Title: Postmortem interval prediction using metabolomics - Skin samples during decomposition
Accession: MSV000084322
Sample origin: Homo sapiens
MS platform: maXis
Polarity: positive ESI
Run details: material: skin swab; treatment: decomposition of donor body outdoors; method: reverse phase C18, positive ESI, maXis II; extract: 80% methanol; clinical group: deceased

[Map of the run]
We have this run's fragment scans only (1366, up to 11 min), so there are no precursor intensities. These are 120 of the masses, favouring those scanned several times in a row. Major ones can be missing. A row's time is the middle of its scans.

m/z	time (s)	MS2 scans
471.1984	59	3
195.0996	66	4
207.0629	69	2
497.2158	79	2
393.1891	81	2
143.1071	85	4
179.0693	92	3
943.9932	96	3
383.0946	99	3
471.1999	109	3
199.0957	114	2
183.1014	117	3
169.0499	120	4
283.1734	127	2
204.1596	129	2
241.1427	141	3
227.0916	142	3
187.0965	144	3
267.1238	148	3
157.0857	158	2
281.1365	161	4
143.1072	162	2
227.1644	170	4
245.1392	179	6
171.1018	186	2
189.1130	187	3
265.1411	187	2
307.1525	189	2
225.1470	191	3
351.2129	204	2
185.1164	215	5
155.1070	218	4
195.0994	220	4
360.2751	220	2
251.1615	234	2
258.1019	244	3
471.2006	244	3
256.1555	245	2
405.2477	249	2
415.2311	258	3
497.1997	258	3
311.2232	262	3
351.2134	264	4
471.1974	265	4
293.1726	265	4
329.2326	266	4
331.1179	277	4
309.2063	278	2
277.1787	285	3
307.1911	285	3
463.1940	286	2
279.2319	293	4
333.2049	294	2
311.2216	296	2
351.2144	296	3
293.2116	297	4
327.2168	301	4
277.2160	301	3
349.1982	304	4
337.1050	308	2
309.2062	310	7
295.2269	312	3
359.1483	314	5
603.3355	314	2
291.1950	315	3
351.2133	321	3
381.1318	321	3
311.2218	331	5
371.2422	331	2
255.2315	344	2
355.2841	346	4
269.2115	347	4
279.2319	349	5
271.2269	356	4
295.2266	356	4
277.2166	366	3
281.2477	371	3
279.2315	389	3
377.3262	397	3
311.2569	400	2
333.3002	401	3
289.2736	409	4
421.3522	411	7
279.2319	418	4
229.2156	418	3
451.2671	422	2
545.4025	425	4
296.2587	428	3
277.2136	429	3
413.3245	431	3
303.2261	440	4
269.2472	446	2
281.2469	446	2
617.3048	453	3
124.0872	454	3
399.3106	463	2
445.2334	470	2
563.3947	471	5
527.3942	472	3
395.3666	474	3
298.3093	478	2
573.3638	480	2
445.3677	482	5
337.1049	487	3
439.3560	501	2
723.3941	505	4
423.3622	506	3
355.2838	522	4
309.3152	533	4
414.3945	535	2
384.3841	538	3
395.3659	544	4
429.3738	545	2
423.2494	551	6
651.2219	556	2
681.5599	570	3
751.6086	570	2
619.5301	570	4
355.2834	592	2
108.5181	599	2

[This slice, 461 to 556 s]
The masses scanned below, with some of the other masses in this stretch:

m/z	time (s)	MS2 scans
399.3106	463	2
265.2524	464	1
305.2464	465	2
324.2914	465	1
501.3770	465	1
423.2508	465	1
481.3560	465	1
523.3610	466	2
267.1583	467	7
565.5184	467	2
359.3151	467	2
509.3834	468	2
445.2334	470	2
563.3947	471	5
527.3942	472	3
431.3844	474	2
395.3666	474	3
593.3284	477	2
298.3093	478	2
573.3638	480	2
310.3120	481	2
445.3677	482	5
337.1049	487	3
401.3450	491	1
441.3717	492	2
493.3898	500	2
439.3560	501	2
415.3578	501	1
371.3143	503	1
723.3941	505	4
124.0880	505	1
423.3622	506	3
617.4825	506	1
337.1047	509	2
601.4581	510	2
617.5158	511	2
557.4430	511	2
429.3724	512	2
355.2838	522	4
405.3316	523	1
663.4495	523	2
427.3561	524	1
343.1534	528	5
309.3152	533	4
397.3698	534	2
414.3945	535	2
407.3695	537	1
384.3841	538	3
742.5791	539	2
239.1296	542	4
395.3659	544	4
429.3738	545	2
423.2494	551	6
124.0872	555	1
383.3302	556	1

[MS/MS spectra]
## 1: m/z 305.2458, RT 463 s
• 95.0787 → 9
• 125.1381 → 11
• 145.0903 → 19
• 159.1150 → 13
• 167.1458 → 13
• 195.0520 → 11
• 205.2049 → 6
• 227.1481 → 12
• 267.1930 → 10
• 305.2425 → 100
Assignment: The ion is C18H34NaO2+. This ion alone may not settle the call.

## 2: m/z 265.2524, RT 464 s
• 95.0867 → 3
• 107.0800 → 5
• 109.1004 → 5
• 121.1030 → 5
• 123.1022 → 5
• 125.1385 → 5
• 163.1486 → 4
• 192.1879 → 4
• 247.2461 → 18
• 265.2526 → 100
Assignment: The ion is C18H33O+.

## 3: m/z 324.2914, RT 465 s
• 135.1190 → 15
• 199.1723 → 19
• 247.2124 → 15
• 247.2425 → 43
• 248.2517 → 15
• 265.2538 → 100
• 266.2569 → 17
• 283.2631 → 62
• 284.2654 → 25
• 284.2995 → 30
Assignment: Best ion formula, uncertain: C20H38NO2+. A better scan would help confirm this.
Assigned peaks:
- 247.2425: C18H31+
- 265.2538: C18H33O+
- 283.2631: C18H35O2+

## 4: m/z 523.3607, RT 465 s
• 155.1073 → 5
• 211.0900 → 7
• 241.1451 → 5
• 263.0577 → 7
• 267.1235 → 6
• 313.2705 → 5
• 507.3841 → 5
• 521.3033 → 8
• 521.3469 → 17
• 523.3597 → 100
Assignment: Best ion formula, uncertain: C28H52NaO7+. This ion alone may not settle the call.

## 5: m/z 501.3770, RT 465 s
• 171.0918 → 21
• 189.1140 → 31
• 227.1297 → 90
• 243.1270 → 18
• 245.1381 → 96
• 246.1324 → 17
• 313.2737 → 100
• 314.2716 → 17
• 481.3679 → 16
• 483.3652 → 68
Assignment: Best ion formula, uncertain: C28H53O7+.
Assigned peaks:
- 189.1140: C9H17O4+
- 227.1297: C12H19O4+
- 245.1381: C12H21O5+
- 313.2737: C19H37O3+
- 483.3652: C28H51O6+

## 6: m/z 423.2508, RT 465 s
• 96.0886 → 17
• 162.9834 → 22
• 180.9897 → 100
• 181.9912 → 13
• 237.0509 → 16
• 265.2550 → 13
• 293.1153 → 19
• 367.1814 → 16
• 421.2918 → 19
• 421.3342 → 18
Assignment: No annotation.

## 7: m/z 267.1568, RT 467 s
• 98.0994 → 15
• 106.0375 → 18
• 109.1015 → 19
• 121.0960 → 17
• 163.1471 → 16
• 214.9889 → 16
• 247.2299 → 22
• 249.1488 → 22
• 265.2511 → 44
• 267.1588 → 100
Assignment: Best ion formula, uncertain: C15H23O4+. This spectrum alone may not be enough to confirm it.

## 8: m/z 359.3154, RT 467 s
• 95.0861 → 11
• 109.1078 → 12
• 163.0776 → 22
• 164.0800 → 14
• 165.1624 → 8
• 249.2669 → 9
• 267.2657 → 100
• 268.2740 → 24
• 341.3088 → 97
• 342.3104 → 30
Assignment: Tentatively the lipid MG 18:0 (C21H42O4, [M+H]+).
Assigned peaks:
- 95.0861: C7H11+
- 165.1624: C12H21+
- 267.2657: C18H35O+
- 341.3088: C21H41O3+

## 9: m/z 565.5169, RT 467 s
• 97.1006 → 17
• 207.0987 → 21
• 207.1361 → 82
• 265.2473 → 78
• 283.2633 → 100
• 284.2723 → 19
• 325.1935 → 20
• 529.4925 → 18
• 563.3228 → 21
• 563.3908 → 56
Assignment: Best ion formula, uncertain: C36H69O4+. Much of the strong signal is not assigned to this ion.

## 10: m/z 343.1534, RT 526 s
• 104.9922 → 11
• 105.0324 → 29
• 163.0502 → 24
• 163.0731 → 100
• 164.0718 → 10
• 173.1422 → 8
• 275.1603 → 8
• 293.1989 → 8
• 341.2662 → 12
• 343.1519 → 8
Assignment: Best ion formula, uncertain: C20H23O5+. A better scan would help confirm this. Much of the strong signal is not assigned to this ion.

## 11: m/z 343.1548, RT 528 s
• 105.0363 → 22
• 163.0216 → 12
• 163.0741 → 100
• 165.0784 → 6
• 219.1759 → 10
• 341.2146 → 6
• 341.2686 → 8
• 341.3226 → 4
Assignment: [M+H]+ of C20H22O5, probably Di(propylene glycol) dibenzoate, CC(COCC(C)OC(=O)c1ccccc1)OC(=O)c1ccccc1.
Candidates for C20H22O5 [M+H]+, with the chance of each:
- Di(propylene glycol) dibenzoate, CC(COCC(C)OC(=O)c1ccccc1)OC(=O)c1ccccc1 0.78
- none of these 0.22
Assigned peaks:
- 163.0741: C10H11O2+

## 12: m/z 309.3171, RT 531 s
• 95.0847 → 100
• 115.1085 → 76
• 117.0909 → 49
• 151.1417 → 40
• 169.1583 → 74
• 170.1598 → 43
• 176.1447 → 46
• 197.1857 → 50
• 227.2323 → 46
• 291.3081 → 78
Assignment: Losses from the precursor: H2O to 291.3081.

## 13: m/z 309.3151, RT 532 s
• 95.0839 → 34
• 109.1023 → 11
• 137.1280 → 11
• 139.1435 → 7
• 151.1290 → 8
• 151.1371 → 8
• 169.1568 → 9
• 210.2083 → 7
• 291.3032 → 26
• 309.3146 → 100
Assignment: Best ion formula, uncertain: C21H41O+. A better scan would help confirm this.

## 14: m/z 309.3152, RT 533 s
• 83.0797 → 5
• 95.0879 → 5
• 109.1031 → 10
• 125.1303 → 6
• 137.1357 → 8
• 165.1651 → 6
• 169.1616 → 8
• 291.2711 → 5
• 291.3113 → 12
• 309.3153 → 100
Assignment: Best ion formula, uncertain: C21H41O+. A better scan would help confirm this.

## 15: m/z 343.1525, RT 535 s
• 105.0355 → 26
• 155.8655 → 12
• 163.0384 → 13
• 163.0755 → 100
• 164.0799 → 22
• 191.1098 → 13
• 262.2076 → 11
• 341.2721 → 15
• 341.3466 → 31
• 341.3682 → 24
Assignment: [M+H]+ of C20H22O5, probably Di(propylene glycol) dibenzoate, CC(COCC(C)OC(=O)c1ccccc1)OC(=O)c1ccccc1. Much of the strong signal is not assigned to this ion.

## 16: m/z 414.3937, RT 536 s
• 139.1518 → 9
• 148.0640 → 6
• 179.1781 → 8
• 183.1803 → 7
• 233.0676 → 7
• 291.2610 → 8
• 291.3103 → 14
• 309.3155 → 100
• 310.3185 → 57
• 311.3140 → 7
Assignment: C25H52NO3+; most likely C25H48O3 as [M+NH4]+. No structure assigned. A better scan would help confirm this.
Assigned peaks:
- 179.1781: C13H23+
- 309.3155: C21H41O+

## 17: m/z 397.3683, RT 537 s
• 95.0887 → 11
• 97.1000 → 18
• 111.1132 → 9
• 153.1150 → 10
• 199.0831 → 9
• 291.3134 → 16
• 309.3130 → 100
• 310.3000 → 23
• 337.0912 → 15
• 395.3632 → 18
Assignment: By mass alone: 97.1000 C7H13+. Candidate ion formulas, none certain: C25H49O3+ 0.40.

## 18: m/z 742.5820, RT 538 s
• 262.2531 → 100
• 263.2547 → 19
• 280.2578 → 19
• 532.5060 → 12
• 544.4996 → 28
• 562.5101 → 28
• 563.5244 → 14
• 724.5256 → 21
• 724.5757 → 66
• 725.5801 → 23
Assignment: C42H80NO9+; most likely C42H79NO9 as [M+H]+. No structure assigned.
Assigned peaks:
- 262.2531: C18H32N+
- 532.5060: C35H66NO2+
- 563.5244: C40H67O+
- 724.5757: C42H78NO8+

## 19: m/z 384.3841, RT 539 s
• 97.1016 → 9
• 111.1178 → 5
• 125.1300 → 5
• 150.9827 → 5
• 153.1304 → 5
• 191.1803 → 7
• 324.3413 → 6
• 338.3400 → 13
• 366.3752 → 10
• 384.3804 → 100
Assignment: Best ion formula, uncertain: C24H50NO2+.
Candidates, with the chance of each:
- decyl tetradec-9-enoate, CCCCC=CCCCCCCCC(=O)OCCCCCCCCCC as [M+NH4]+ 0.12
- NAE 22:0, CCCCCCCCCCCCCCCCCCCCCC(=O)NCCO as [M+H]+ 0.05
- none of these 0.83
Assigned peaks:
- 97.1016: C7H13+
- 111.1178: C8H15+
- 191.1803: C14H23+
- 338.3400: C22H44NO+
- 366.3752: C24H48NO+
- 384.3804: C24H50NO2+ precursor

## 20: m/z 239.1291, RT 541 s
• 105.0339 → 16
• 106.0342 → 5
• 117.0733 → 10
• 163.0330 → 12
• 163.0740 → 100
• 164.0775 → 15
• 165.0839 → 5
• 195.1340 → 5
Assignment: C13H19O4+; most likely C13H18O4 as [M+H]+. No structure assigned. A better scan would help confirm this.
Candidates for C13H18O4 [M+H]+, with the chance of each:
- 1-(2-hydroxypropoxy)propan-2-yl benzoate, CC(O)COCC(C)OC(=O)c1ccccc1 0.14
- 1-(1-hydroxypropan-2-yloxy)propan-2-yl benzoate, CC(CO)OCC(C)OC(=O)c1ccccc1 0.07
- 2-(2-hydroxypropoxy)propyl benzoate, CC(O)COC(C)COC(=O)c1ccccc1 0.06
- 3-(3-hydroxypropoxy)propyl benzoate, O=C(OCCCOCCCO)c1ccccc1 0.04
- 2-(1-hydroxypropan-2-yloxy)propyl benzoate, CC(CO)OC(C)COC(=O)c1ccccc1 0.03
- none of these 0.66
Assigned peaks:
- 105.0339: C7H5O+
- 163.0740: C10H11O2+

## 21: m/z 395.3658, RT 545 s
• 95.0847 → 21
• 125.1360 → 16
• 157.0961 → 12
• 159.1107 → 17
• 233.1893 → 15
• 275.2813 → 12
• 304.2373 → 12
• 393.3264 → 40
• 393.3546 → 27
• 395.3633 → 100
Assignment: Best ion formula, uncertain: C29H47+. A better scan would help confirm this. Much of the strong signal is not assigned to this ion.

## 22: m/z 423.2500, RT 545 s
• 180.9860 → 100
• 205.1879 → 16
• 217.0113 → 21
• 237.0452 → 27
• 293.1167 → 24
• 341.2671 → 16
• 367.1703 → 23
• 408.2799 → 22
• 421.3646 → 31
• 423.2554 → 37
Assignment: Best ion formula, uncertain: C20H40O7P+. A better scan would help confirm this. Much of the strong signal is not assigned to this ion.

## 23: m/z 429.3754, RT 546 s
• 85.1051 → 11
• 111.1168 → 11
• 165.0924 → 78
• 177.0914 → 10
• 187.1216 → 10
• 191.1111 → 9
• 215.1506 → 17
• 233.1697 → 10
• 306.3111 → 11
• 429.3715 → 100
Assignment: Best ion formula, uncertain: C29H49O2+. A better scan would help confirm this.
Assigned peaks:
- 111.1168: C8H15+
- 165.0924: C10H13O2+
- 177.0914: C11H13O2+
- 429.3715: C29H49O2+ precursor

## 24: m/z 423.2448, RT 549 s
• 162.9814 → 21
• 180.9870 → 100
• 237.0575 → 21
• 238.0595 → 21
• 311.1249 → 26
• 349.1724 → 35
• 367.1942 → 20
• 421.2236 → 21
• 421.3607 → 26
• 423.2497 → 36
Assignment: Best ion formula, uncertain: C20H40O7P+. A better scan would help confirm this. Much of the strong signal is not assigned to this ion.

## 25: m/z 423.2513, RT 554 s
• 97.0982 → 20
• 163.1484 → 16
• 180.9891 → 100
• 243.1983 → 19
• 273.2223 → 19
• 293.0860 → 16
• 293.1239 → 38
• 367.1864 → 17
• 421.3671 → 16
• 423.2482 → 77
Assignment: Best ion formula, uncertain: C20H40O7P+. A better scan would help confirm this.

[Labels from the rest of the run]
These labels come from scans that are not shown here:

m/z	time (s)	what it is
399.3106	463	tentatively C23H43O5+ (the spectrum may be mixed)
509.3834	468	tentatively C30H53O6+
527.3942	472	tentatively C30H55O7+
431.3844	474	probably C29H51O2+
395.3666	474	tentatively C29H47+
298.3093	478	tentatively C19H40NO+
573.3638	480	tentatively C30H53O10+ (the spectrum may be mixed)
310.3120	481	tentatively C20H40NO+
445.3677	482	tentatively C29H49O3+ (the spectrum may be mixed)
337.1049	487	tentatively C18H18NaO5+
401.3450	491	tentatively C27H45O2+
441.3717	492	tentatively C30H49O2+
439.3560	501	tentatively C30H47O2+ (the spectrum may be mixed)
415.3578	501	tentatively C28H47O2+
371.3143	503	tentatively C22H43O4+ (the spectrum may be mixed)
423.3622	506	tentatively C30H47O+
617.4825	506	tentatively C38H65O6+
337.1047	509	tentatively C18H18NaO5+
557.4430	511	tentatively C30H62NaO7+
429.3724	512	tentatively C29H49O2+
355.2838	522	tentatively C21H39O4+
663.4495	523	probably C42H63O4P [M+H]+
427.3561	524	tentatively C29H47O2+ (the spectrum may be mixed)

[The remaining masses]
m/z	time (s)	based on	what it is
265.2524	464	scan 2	probably C18H33O+
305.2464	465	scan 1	probably C18H34NaO2+
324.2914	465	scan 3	tentatively C20H38NO2+
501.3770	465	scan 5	tentatively C28H53O7+
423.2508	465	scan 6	unlabelled
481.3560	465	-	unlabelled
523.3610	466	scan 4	tentatively C28H52NaO7+
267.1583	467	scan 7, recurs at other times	tentatively C15H23O4+ (perhaps background, or a peak's tail)
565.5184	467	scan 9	tentatively C36H69O4+ (the spectrum may be mixed)
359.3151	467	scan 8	tentatively MG 18:0, C21H42O4 [M+H]+
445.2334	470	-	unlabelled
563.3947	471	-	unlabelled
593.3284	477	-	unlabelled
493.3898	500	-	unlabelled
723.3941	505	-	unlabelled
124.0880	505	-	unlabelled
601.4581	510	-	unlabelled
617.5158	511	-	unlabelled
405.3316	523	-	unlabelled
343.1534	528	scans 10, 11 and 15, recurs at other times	likely Di(propylene glycol) dibenzoate, C20H22O5 [M+H]+, usually a lab contaminant (perhaps background, or a peak's tail)
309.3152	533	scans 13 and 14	tentatively C21H41O+
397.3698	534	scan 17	unlabelled
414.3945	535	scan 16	probably C25H48O3 [M+NH4]+
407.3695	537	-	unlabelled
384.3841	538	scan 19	tentatively C24H50NO2+
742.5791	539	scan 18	probably C42H79NO9 [M+H]+
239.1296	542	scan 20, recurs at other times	probably C13H18O4 [M+H]+ (perhaps background, or a peak's tail)
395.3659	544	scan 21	tentatively C29H47+ (the spectrum may be mixed)
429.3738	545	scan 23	tentatively C29H49O2+
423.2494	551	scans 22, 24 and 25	tentatively C20H40O7P+ (the spectrum may be mixed)
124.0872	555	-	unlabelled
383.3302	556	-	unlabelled